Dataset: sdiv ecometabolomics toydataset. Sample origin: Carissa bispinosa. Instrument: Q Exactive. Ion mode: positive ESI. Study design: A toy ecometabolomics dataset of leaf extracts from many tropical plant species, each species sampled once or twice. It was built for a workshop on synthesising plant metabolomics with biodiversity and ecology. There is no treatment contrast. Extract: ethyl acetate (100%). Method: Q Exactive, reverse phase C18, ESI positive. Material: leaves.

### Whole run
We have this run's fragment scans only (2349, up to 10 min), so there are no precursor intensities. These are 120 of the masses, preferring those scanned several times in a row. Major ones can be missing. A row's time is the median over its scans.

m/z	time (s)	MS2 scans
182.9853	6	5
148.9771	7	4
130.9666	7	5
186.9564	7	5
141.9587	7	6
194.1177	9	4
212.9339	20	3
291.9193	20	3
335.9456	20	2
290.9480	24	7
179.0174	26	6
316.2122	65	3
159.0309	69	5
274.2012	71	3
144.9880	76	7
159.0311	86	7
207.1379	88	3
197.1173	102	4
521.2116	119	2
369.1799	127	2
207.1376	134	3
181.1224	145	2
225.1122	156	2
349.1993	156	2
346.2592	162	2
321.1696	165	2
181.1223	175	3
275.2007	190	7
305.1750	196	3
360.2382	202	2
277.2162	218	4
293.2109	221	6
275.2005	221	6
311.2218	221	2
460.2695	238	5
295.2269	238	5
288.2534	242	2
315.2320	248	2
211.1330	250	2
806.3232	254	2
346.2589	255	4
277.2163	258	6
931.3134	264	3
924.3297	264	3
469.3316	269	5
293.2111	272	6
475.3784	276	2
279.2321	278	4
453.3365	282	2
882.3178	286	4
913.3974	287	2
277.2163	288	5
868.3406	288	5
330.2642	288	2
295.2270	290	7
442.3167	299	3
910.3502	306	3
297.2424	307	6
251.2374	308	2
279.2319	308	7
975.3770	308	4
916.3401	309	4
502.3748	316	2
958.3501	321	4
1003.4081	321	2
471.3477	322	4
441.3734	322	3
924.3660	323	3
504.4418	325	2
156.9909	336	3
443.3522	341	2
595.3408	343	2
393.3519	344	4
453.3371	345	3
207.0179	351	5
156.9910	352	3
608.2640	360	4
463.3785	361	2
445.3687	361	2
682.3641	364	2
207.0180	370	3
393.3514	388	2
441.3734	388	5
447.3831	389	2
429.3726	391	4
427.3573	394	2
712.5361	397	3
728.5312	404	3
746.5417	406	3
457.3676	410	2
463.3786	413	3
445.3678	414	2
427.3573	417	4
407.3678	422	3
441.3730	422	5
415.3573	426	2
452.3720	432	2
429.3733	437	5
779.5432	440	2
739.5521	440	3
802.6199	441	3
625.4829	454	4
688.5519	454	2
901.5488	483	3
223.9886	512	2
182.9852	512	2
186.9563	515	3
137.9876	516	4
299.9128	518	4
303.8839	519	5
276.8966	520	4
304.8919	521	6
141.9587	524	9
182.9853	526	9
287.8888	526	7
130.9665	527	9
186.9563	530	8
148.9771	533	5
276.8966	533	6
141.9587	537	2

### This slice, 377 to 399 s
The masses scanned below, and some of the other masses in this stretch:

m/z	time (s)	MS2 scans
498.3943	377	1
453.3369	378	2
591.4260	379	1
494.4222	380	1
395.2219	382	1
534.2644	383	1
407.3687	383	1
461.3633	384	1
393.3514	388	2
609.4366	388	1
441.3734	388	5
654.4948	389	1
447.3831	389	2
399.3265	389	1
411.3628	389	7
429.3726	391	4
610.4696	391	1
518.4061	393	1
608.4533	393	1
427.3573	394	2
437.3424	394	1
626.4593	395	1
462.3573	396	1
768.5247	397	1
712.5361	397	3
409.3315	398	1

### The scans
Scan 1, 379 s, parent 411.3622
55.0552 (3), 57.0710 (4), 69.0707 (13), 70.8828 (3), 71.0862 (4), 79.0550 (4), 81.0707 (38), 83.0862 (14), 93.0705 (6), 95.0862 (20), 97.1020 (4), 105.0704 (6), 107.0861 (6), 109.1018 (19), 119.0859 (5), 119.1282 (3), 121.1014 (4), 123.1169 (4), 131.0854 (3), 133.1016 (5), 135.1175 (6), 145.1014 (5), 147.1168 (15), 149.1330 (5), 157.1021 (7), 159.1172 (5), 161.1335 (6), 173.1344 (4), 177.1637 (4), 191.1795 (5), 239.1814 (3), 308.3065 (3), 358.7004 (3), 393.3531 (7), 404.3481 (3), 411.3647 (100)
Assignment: Composition C29H47O+; not identified further. Class: Steroids and steroid derivatives.
Peak formulas, by exact mass:
m/z 55.0552 C4H7+
m/z 57.0710 C4H9+
m/z 69.0707 C5H9+
m/z 71.0862 C5H11+
m/z 79.0550 C6H7+
m/z 81.0707 C6H9+
m/z 83.0862 C6H11+
m/z 93.0705 C7H9+
m/z 95.0862 C7H11+
m/z 97.1020 C7H13+
m/z 105.0704 C8H9+
m/z 107.0861 C8H11+
m/z 109.1018 C8H13+
m/z 119.0859 C9H11+
m/z 121.1014 C9H13+
m/z 123.1169 C9H15+
m/z 131.0854 C10H11+
m/z 133.1016 C10H13+
m/z 135.1175 C10H15+
m/z 145.1014 C11H13+
m/z 147.1168 C11H15+
m/z 149.1330 C11H17+
m/z 157.1021 C12H13+
m/z 159.1172 C12H15+
m/z 161.1335 C12H17+
m/z 177.1637 C13H21+
m/z 191.1795 C14H23+
m/z 239.1814 C18H23+ (C11H24O lost)
m/z 393.3531 C29H45+ (H2O lost)
m/z 411.3647 precursor

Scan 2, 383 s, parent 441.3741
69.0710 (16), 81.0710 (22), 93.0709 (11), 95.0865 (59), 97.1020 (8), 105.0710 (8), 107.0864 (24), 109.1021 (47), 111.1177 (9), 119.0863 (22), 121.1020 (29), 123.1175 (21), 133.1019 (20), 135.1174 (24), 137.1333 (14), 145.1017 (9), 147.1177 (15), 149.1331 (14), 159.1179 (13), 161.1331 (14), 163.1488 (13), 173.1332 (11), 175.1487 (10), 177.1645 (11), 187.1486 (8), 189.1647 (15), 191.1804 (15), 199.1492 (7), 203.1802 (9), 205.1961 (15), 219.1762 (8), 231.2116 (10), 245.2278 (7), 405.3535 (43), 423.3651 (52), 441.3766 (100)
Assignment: Composition C30H49O2+; not identified further. Class: Prenol lipids.
Peak formulas, by exact mass:
m/z 69.0710 C5H9+
m/z 81.0710 C6H9+
m/z 93.0709 C7H9+
m/z 95.0865 C7H11+
m/z 97.1020 C7H13+
m/z 105.0710 C8H9+
m/z 107.0864 C8H11+
m/z 109.1021 C8H13+
m/z 111.1177 C8H15+
m/z 119.0863 C9H11+
m/z 121.1020 C9H13+
m/z 123.1175 C9H15+
m/z 133.1019 C10H13+
m/z 135.1174 C10H15+
m/z 137.1333 C10H17+
m/z 145.1017 C11H13+
m/z 147.1177 C11H15+
m/z 149.1331 C11H17+
m/z 159.1179 C12H15+
m/z 161.1331 C12H17+
m/z 163.1488 C12H19+
m/z 173.1332 C13H17+
m/z 175.1487 C13H19+
m/z 177.1645 C13H21+
m/z 187.1486 C14H19+
m/z 189.1647 C14H21+
m/z 191.1804 C14H23+
m/z 199.1492 C15H19+
m/z 203.1802 C15H23+
m/z 205.1961 C15H25+
m/z 231.2116 C17H27+
m/z 245.2278 C18H29+ (C12H20O2 lost)
m/z 405.3535 C30H45+ (2 H2O lost)
m/z 423.3651 C30H47O+ (H2O lost)
m/z 441.3766 precursor

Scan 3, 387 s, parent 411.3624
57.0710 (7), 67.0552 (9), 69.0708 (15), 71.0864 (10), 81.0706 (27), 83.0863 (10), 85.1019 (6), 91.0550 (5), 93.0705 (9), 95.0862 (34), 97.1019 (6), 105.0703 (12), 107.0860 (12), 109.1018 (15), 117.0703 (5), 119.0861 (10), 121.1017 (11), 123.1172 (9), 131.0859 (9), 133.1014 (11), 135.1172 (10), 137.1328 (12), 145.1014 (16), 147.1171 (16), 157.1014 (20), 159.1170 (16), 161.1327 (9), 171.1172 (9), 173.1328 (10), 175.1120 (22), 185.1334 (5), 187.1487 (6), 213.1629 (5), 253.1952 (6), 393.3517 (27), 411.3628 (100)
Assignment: Composition C29H47O+; not identified further.
Peak formulas, by exact mass:
m/z 57.0710 C4H9+
m/z 67.0552 C5H7+
m/z 69.0708 C5H9+
m/z 71.0864 C5H11+
m/z 81.0706 C6H9+
m/z 83.0863 C6H11+
m/z 85.1019 C6H13+
m/z 91.0550 C7H7+
m/z 93.0705 C7H9+
m/z 95.0862 C7H11+
m/z 97.1019 C7H13+
m/z 105.0703 C8H9+
m/z 107.0860 C8H11+
m/z 109.1018 C8H13+
m/z 117.0703 C9H9+
m/z 119.0861 C9H11+
m/z 121.1017 C9H13+
m/z 123.1172 C9H15+
m/z 131.0859 C10H11+
m/z 133.1014 C10H13+
m/z 135.1172 C10H15+
m/z 137.1328 C10H17+
m/z 145.1014 C11H13+
m/z 147.1171 C11H15+
m/z 157.1014 C12H13+
m/z 159.1170 C12H15+
m/z 161.1327 C12H17+
m/z 171.1172 C13H15+
m/z 173.1328 C13H17+
m/z 175.1120 C12H15O+
m/z 185.1334 C14H17+
m/z 187.1487 C14H19+
m/z 253.1952 C19H25+ (C10H22O lost)
m/z 393.3517 C29H45+ (H2O lost)
m/z 411.3628 precursor

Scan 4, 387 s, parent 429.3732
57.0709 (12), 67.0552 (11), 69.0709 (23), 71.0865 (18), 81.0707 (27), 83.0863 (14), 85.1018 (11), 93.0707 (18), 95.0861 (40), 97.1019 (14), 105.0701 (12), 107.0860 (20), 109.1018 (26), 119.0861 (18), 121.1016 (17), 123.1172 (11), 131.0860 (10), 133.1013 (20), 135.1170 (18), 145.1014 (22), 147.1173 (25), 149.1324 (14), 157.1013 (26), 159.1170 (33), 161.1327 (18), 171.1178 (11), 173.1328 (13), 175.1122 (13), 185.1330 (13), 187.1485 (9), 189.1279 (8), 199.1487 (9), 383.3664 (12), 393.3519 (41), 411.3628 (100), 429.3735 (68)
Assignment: Level 3: related to the [M+H-H2O]+ ion of cholestan-6-oxo-3,5-diol (LMST01010126), CC(C)CCCC(C)C1CCC2C3CC(=O)C4(O)CC(O)CCC4(C)C3CCC12C, with +C2H4 (+28.0313 Da). Ion formula C29H49O2+.
Peak formulas, by exact mass:
m/z 57.0709 C4H9+
m/z 67.0552 C5H7+
m/z 69.0709 C5H9+
m/z 71.0865 C5H11+
m/z 81.0707 C6H9+
m/z 83.0863 C6H11+
m/z 85.1018 C6H13+
m/z 93.0707 C7H9+
m/z 95.0861 C7H11+
m/z 97.1019 C7H13+
m/z 105.0701 C8H9+
m/z 107.0860 C8H11+
m/z 109.1018 C8H13+
m/z 119.0861 C9H11+
m/z 121.1016 C9H13+
m/z 123.1172 C9H15+
m/z 131.0860 C10H11+
m/z 133.1013 C10H13+
m/z 135.1170 C10H15+
m/z 145.1014 C11H13+
m/z 147.1173 C11H15+
m/z 149.1324 C11H17+
m/z 157.1013 C12H13+
m/z 159.1170 C12H15+
m/z 161.1327 C12H17+
m/z 171.1178 C13H15+
m/z 173.1328 C13H17+
m/z 175.1122 C12H15O+
m/z 185.1330 C14H17+
m/z 187.1485 C14H19+
m/z 189.1279 C13H17O+
m/z 199.1487 C15H19+
m/z 393.3519 C29H45+ (2 H2O lost)
m/z 411.3628 C29H47O+ (H2O lost)
m/z 429.3735 precursor

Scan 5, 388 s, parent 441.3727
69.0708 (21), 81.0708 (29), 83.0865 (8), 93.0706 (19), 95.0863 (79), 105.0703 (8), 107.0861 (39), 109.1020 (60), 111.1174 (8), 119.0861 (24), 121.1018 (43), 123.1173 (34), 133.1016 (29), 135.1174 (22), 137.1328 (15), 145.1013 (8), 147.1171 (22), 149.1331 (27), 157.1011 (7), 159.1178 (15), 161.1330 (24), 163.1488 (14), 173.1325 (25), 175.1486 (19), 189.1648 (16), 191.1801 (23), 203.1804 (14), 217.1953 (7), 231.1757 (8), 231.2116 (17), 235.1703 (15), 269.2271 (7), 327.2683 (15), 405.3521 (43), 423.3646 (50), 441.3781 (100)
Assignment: Tentative: 22-Hydoxy-2-hopen-1-one (C30H48O2, [M+H]+), CC(C)(O)C1CCC2(C)C1CCC1(C)C2CCC2C3(C)C(=O)C=CC(C)(C)C3CCC21C, or a close isomer.
Peak formulas, by exact mass:
m/z 69.0708 C5H9+
m/z 81.0708 C6H9+
m/z 83.0865 C6H11+
m/z 93.0706 C7H9+
m/z 95.0863 C7H11+
m/z 105.0703 C8H9+
m/z 107.0861 C8H11+
m/z 109.1020 C8H13+
m/z 119.0861 C9H11+
m/z 121.1018 C9H13+
m/z 123.1173 C9H15+
m/z 133.1016 C10H13+
m/z 135.1174 C10H15+
m/z 137.1328 C10H17+
m/z 145.1013 C11H13+
m/z 147.1171 C11H15+
m/z 149.1331 C11H17+
m/z 159.1178 C12H15+
m/z 161.1330 C12H17+
m/z 163.1488 C12H19+
m/z 173.1325 C13H17+
m/z 175.1486 C13H19+
m/z 189.1648 C14H21+
m/z 191.1801 C14H23+
m/z 203.1804 C15H23+
m/z 217.1953 C16H25+
m/z 231.2116 C17H27+
m/z 405.3521 C30H45+ (2 H2O lost)
m/z 423.3646 C30H47O+ (H2O lost)
m/z 441.3781 precursor

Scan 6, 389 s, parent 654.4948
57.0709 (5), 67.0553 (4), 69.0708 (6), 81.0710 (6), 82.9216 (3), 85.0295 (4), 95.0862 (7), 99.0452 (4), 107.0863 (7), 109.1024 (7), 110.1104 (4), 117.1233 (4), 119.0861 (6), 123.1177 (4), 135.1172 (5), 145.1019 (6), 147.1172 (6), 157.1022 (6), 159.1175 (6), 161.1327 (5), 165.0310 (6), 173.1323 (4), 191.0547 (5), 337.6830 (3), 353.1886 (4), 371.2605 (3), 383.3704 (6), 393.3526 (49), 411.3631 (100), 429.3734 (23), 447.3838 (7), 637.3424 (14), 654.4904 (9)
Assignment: Best ion formula, uncertain: C37H68NO8+. Much of the strong signal is not assigned to this ion.

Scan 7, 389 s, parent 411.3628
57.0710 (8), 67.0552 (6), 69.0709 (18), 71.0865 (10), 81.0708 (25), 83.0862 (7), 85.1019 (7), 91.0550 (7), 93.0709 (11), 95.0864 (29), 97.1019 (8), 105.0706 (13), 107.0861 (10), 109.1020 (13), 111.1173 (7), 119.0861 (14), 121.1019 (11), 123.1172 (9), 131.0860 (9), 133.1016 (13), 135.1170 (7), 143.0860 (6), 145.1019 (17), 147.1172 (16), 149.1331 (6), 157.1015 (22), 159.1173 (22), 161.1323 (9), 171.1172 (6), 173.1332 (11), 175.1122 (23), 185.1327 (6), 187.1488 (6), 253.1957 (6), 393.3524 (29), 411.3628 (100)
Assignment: Composition C29H47O+; not identified further. Class: Steroids and steroid derivatives.
Peak formulas, by exact mass:
m/z 57.0710 C4H9+
m/z 67.0552 C5H7+
m/z 69.0709 C5H9+
m/z 71.0865 C5H11+
m/z 81.0708 C6H9+
m/z 83.0862 C6H11+
m/z 85.1019 C6H13+
m/z 91.0550 C7H7+
m/z 93.0709 C7H9+
m/z 95.0864 C7H11+
m/z 97.1019 C7H13+
m/z 105.0706 C8H9+
m/z 107.0861 C8H11+
m/z 109.1020 C8H13+
m/z 111.1173 C8H15+
m/z 119.0861 C9H11+
m/z 121.1019 C9H13+
m/z 123.1172 C9H15+
m/z 131.0860 C10H11+
m/z 133.1016 C10H13+
m/z 135.1170 C10H15+
m/z 143.0860 C11H11+
m/z 145.1019 C11H13+
m/z 147.1172 C11H15+
m/z 149.1331 C11H17+
m/z 157.1015 C12H13+
m/z 159.1173 C12H15+
m/z 161.1323 C12H17+
m/z 171.1172 C13H15+
m/z 173.1332 C13H17+
m/z 175.1122 C12H15O+
m/z 185.1327 C14H17+
m/z 187.1488 C14H19+
m/z 253.1957 C19H25+ (C10H22O lost)
m/z 393.3524 C29H45+ (H2O lost)
m/z 411.3628 precursor

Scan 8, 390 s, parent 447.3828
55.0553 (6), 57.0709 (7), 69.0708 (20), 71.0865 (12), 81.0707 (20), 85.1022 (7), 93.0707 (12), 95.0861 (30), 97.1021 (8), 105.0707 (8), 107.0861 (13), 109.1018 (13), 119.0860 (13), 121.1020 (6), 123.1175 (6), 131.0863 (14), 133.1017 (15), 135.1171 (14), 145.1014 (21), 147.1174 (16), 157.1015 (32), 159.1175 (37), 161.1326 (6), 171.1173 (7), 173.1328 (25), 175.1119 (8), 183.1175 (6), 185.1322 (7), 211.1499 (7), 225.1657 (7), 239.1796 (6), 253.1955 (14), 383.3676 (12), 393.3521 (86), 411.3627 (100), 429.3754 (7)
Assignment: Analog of cholestan-6-oxo-3,5-diol (LMST01010126) (CC(C)CCCC(C)C1CCC2C3CC(=O)C4(O)CC(O)CCC4(C)C3CCC12C); mass difference +28.0313, +C2H4. Formula C29H50O3, [M+H]+. The formula is firmer than the structure.
Peak formulas, by exact mass:
m/z 55.0553 C4H7+
m/z 57.0709 C4H9+
m/z 69.0708 C5H9+
m/z 71.0865 C5H11+
m/z 81.0707 C6H9+
m/z 85.1022 C6H13+
m/z 93.0707 C7H9+
m/z 95.0861 C7H11+
m/z 97.1021 C7H13+
m/z 105.0707 C8H9+
m/z 107.0861 C8H11+
m/z 109.1018 C8H13+
m/z 119.0860 C9H11+
m/z 121.1020 C9H13+
m/z 123.1175 C9H15+
m/z 131.0863 C10H11+
m/z 133.1017 C10H13+
m/z 135.1171 C10H15+
m/z 145.1014 C11H13+
m/z 147.1174 C11H15+
m/z 157.1015 C12H13+
m/z 159.1175 C12H15+
m/z 161.1326 C12H17+
m/z 171.1173 C13H15+
m/z 173.1328 C13H17+
m/z 175.1119 C12H15O+
m/z 185.1322 C14H17+
m/z 211.1499 C16H19+
m/z 239.1796 C18H23+
m/z 383.3676 C28H47+ (CH2O2 + H2O lost)
m/z 393.3521 C29H45+ (3 H2O lost)
m/z 411.3627 C29H47O+ (2 H2O lost)
m/z 429.3754 C29H49O2+ (H2O lost)

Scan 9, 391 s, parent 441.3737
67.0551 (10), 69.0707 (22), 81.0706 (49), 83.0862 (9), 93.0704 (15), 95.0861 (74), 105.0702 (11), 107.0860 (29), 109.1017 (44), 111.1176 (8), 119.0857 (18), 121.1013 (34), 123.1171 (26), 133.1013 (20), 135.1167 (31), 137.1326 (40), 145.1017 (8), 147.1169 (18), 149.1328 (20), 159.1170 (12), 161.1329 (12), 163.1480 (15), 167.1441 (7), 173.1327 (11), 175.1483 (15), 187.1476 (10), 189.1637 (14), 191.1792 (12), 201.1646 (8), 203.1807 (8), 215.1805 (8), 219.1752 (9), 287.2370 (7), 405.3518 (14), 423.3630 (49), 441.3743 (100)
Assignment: C30H49O2+; most likely C30H48O2 as [M+H]+. No structure assigned. Class: Prenol lipids.
Peak formulas, by exact mass:
m/z 67.0551 C5H7+
m/z 69.0707 C5H9+
m/z 81.0706 C6H9+
m/z 83.0862 C6H11+
m/z 93.0704 C7H9+
m/z 95.0861 C7H11+
m/z 105.0702 C8H9+
m/z 107.0860 C8H11+
m/z 109.1017 C8H13+
m/z 111.1176 C8H15+
m/z 119.0857 C9H11+
m/z 121.1013 C9H13+
m/z 123.1171 C9H15+
m/z 133.1013 C10H13+
m/z 135.1167 C10H15+
m/z 137.1326 C10H17+
m/z 145.1017 C11H13+
m/z 147.1169 C11H15+
m/z 149.1328 C11H17+
m/z 159.1170 C12H15+
m/z 161.1329 C12H17+
m/z 163.1480 C12H19+
m/z 167.1441 C11H19O+
m/z 173.1327 C13H17+
m/z 175.1483 C13H19+
m/z 189.1637 C14H21+
m/z 191.1792 C14H23+
m/z 201.1646 C15H21+
m/z 203.1807 C15H23+
m/z 215.1805 C16H23+
m/z 219.1752 C15H23O+
m/z 287.2370 C20H31O+ (C10H18O lost)
m/z 405.3518 C30H45+ (2 H2O lost)
m/z 423.3630 C30H47O+ (H2O lost)
m/z 441.3743 precursor
Ranked candidates for C30H48O2 [M+H]+:
allobetulone, CC1(C)CCC23CCC4(C)C(CCC5C6(C)CCC(=O)C(C)(C)C6CCC54C)C2C1OC3: 8%
Canophyllal, CC1C(=O)CCC2C1(C)CCC1C2(C)CCC2(C)C3CC(C)(C)CCC3(C=O)CCC12C: 6%
something else: 86%

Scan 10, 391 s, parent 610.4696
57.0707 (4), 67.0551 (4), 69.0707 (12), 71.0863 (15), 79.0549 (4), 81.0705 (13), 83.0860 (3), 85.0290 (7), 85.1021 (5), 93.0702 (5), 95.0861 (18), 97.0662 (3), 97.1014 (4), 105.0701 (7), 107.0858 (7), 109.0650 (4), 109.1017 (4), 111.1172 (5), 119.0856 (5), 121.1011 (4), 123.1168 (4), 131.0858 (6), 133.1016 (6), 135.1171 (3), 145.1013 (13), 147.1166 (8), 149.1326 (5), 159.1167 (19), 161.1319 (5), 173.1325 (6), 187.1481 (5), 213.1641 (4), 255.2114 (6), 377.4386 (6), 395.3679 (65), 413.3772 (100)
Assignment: C35H64NO7+; most likely C35H60O7 as [M+NH4]+. No structure assigned.

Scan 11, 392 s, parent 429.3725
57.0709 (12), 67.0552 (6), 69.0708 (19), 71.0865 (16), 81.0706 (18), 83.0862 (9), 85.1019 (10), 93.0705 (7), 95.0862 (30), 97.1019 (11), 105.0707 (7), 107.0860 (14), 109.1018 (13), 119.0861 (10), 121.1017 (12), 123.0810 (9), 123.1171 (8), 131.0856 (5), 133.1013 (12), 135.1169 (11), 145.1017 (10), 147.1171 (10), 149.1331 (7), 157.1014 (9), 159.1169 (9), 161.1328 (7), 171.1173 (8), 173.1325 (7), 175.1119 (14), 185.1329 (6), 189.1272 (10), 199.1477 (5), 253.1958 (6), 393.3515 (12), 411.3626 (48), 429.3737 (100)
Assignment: Elutes with scan 8, and together they fit one molecule, C29H50O3, as [M+H]+ there and [M+H-H2O]+ here. So this ion is probably C29H49O2+.
Peak formulas, by exact mass:
m/z 57.0709 C4H9+
m/z 67.0552 C5H7+
m/z 69.0708 C5H9+
m/z 71.0865 C5H11+
m/z 81.0706 C6H9+
m/z 83.0862 C6H11+
m/z 85.1019 C6H13+
m/z 93.0705 C7H9+
m/z 95.0862 C7H11+
m/z 97.1019 C7H13+
m/z 105.0707 C8H9+
m/z 107.0860 C8H11+
m/z 109.1018 C8H13+
m/z 119.0861 C9H11+
m/z 121.1017 C9H13+
m/z 123.0810 C8H11O+
m/z 123.1171 C9H15+
m/z 131.0856 C10H11+
m/z 133.1013 C10H13+
m/z 135.1169 C10H15+
m/z 145.1017 C11H13+
m/z 147.1171 C11H15+
m/z 149.1331 C11H17+
m/z 157.1014 C12H13+
m/z 159.1169 C12H15+
m/z 161.1328 C12H17+
m/z 171.1173 C13H15+
m/z 173.1325 C13H17+
m/z 175.1119 C12H15O+
m/z 185.1329 C14H17+
m/z 189.1272 C13H17O+
m/z 393.3515 C29H45+ (2 H2O lost)
m/z 411.3626 C29H47O+ (H2O lost)
m/z 429.3737 precursor

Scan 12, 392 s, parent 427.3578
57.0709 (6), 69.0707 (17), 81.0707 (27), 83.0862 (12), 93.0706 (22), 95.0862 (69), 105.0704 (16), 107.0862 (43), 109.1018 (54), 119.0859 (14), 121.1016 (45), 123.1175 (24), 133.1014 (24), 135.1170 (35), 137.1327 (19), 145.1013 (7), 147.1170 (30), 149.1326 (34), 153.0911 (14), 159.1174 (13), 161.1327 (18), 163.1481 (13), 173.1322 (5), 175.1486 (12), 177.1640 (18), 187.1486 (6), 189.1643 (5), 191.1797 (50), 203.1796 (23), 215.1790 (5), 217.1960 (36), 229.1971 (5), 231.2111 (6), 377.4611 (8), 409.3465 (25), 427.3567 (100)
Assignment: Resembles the [M+H-H2O]+ spectrum of Allobetulin (CC1(C)CCC23CCC4(C)C(CCC5C6(C)CCC(O)C(C)(C)C6CCC54C)C2C1OC3, m/z 425.3778); the precursor differs by +O -CH2. Ion formula C29H47O2+.
Peak formulas, by exact mass:
m/z 57.0709 C4H9+
m/z 69.0707 C5H9+
m/z 81.0707 C6H9+
m/z 83.0862 C6H11+
m/z 93.0706 C7H9+
m/z 95.0862 C7H11+
m/z 105.0704 C8H9+
m/z 107.0862 C8H11+
m/z 109.1018 C8H13+
m/z 119.0859 C9H11+
m/z 121.1016 C9H13+
m/z 123.1175 C9H15+
m/z 133.1014 C10H13+
m/z 135.1170 C10H15+
m/z 137.1327 C10H17+
m/z 145.1013 C11H13+
m/z 147.1170 C11H15+
m/z 149.1326 C11H17+
m/z 159.1174 C12H15+
m/z 161.1327 C12H17+
m/z 163.1481 C12H19+
m/z 173.1322 C13H17+
m/z 175.1486 C13H19+
m/z 177.1640 C13H21+
m/z 187.1486 C14H19+
m/z 189.1643 C14H21+
m/z 191.1797 C14H23+
m/z 203.1796 C15H23+
m/z 217.1960 C16H25+
m/z 409.3465 C29H45O+ (H2O lost)
m/z 427.3567 precursor

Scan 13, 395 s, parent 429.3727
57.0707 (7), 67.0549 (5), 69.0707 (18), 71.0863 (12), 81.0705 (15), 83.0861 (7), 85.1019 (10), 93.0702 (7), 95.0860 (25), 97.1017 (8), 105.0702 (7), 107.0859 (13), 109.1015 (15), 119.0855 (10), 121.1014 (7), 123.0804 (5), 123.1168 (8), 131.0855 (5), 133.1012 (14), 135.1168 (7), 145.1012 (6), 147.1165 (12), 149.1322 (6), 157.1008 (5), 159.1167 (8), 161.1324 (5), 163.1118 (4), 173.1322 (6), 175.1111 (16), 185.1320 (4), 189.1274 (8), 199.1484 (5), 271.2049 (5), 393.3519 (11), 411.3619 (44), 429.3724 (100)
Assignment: Comes out with scan 8, and together they fit one molecule, C29H50O3, as [M+H]+ there and [M+H-H2O]+ here. The ion is then C29H49O2+.
Peak formulas, by exact mass:
m/z 57.0707 C4H9+
m/z 67.0549 C5H7+
m/z 69.0707 C5H9+
m/z 71.0863 C5H11+
m/z 81.0705 C6H9+
m/z 83.0861 C6H11+
m/z 85.1019 C6H13+
m/z 93.0702 C7H9+
m/z 95.0860 C7H11+
m/z 97.1017 C7H13+
m/z 105.0702 C8H9+
m/z 107.0859 C8H11+
m/z 109.1015 C8H13+
m/z 119.0855 C9H11+
m/z 121.1014 C9H13+
m/z 123.1168 C9H15+
m/z 131.0855 C10H11+
m/z 133.1012 C10H13+
m/z 135.1168 C10H15+
m/z 145.1012 C11H13+
m/z 147.1165 C11H15+
m/z 149.1322 C11H17+
m/z 157.1008 C12H13+
m/z 159.1167 C12H15+
m/z 161.1324 C12H17+
m/z 163.1118 C11H15O+
m/z 173.1322 C13H17+
m/z 189.1274 C13H17O+
m/z 199.1484 C15H19+
m/z 393.3519 C29H45+ (2 H2O lost)
m/z 411.3619 C29H47O+ (H2O lost)
m/z 429.3724 precursor

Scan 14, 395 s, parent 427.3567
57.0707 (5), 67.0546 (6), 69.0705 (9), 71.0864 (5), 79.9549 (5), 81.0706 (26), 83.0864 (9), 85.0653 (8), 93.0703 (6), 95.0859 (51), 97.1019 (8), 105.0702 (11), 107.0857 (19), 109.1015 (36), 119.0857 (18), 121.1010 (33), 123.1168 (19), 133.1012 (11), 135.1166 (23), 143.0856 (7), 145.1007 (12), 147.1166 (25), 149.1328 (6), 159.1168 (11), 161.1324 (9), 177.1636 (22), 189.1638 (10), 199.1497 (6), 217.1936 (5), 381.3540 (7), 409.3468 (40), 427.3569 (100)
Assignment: Composition C29H47O2+; not identified further.
Peak formulas, by exact mass:
m/z 57.0707 C4H9+
m/z 67.0546 C5H7+
m/z 69.0705 C5H9+
m/z 71.0864 C5H11+
m/z 81.0706 C6H9+
m/z 83.0864 C6H11+
m/z 85.0653 C5H9O+
m/z 93.0703 C7H9+
m/z 95.0859 C7H11+
m/z 97.1019 C7H13+
m/z 105.0702 C8H9+
m/z 107.0857 C8H11+
m/z 109.1015 C8H13+
m/z 119.0857 C9H11+
m/z 121.1010 C9H13+
m/z 123.1168 C9H15+
m/z 133.1012 C10H13+
m/z 135.1166 C10H15+
m/z 143.0856 C11H11+
m/z 145.1007 C11H13+
m/z 147.1166 C11H15+
m/z 149.1328 C11H17+
m/z 159.1168 C12H15+
m/z 161.1324 C12H17+
m/z 177.1636 C13H21+
m/z 189.1638 C14H21+
m/z 199.1497 C15H19+
m/z 381.3540 C28H45+ (CH2O2 lost)
m/z 409.3468 C29H45O+ (H2O lost)
m/z 427.3569 precursor

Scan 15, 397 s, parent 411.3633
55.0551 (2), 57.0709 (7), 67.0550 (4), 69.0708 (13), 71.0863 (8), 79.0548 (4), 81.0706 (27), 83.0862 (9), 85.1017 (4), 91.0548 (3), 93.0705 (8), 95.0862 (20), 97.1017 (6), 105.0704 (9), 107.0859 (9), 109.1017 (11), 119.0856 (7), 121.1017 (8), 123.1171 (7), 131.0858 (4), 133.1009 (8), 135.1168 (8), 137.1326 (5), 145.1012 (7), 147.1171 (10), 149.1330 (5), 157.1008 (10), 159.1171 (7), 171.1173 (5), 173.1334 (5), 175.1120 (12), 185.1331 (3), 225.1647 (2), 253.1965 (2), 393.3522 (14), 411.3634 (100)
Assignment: Composition C29H47O+; not identified further. Class: Steroids and steroid derivatives.
Peak formulas, by exact mass:
m/z 55.0551 C4H7+
m/z 57.0709 C4H9+
m/z 67.0550 C5H7+
m/z 69.0708 C5H9+
m/z 71.0863 C5H11+
m/z 79.0548 C6H7+
m/z 81.0706 C6H9+
m/z 83.0862 C6H11+
m/z 85.1017 C6H13+
m/z 91.0548 C7H7+
m/z 93.0705 C7H9+
m/z 95.0862 C7H11+
m/z 97.1017 C7H13+
m/z 105.0704 C8H9+
m/z 107.0859 C8H11+
m/z 109.1017 C8H13+
m/z 119.0856 C9H11+
m/z 121.1017 C9H13+
m/z 123.1171 C9H15+
m/z 131.0858 C10H11+
m/z 133.1009 C10H13+
m/z 135.1168 C10H15+
m/z 137.1326 C10H17+
m/z 145.1012 C11H13+
m/z 147.1171 C11H15+
m/z 149.1330 C11H17+
m/z 157.1008 C12H13+
m/z 159.1171 C12H15+
m/z 171.1173 C13H15+
m/z 173.1334 C13H17+
m/z 175.1120 C12H15O+
m/z 185.1331 C14H17+
m/z 225.1647 C17H21+ (C12H26O lost)
m/z 253.1965 C19H25+ (C10H22O lost)
m/z 393.3522 C29H45+ (H2O lost)
m/z 411.3634 precursor

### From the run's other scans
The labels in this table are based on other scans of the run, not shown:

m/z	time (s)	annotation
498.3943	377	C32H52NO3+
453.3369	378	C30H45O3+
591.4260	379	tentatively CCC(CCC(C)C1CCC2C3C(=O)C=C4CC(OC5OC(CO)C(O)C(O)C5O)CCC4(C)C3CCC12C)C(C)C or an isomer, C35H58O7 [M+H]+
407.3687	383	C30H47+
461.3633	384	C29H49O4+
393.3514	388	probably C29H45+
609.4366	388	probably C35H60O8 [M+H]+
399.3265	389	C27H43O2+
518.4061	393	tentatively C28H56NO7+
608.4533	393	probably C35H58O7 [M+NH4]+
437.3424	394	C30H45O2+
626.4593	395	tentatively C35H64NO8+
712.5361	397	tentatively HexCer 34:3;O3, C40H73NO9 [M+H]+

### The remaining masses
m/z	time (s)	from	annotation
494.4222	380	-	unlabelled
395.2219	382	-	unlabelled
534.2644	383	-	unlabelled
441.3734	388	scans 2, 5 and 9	tentatively 22-Hydoxy-2-hopen-1-one or an isomer, C30H48O2 [M+H]+
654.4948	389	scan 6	tentatively C37H68NO8+ (the spectrum may be mixed)
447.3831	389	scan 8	probably C29H50O3 [M+H]+
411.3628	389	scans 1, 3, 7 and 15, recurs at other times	C29H47O+ (perhaps background, or a peak's tail)
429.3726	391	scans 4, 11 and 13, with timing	probably [M+H-H2O]+ of the molecule that gives 447.3831 (C29H50O3)
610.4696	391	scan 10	probably C35H60O7 [M+NH4]+
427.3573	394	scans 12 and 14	C29H47O2+
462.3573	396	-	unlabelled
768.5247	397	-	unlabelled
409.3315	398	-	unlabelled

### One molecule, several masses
- At 389 s, 2 masses probably come from one molecule, C29H50O3: 447.3831 [M+H]+ and 429.3726 [M+H-H2O]+.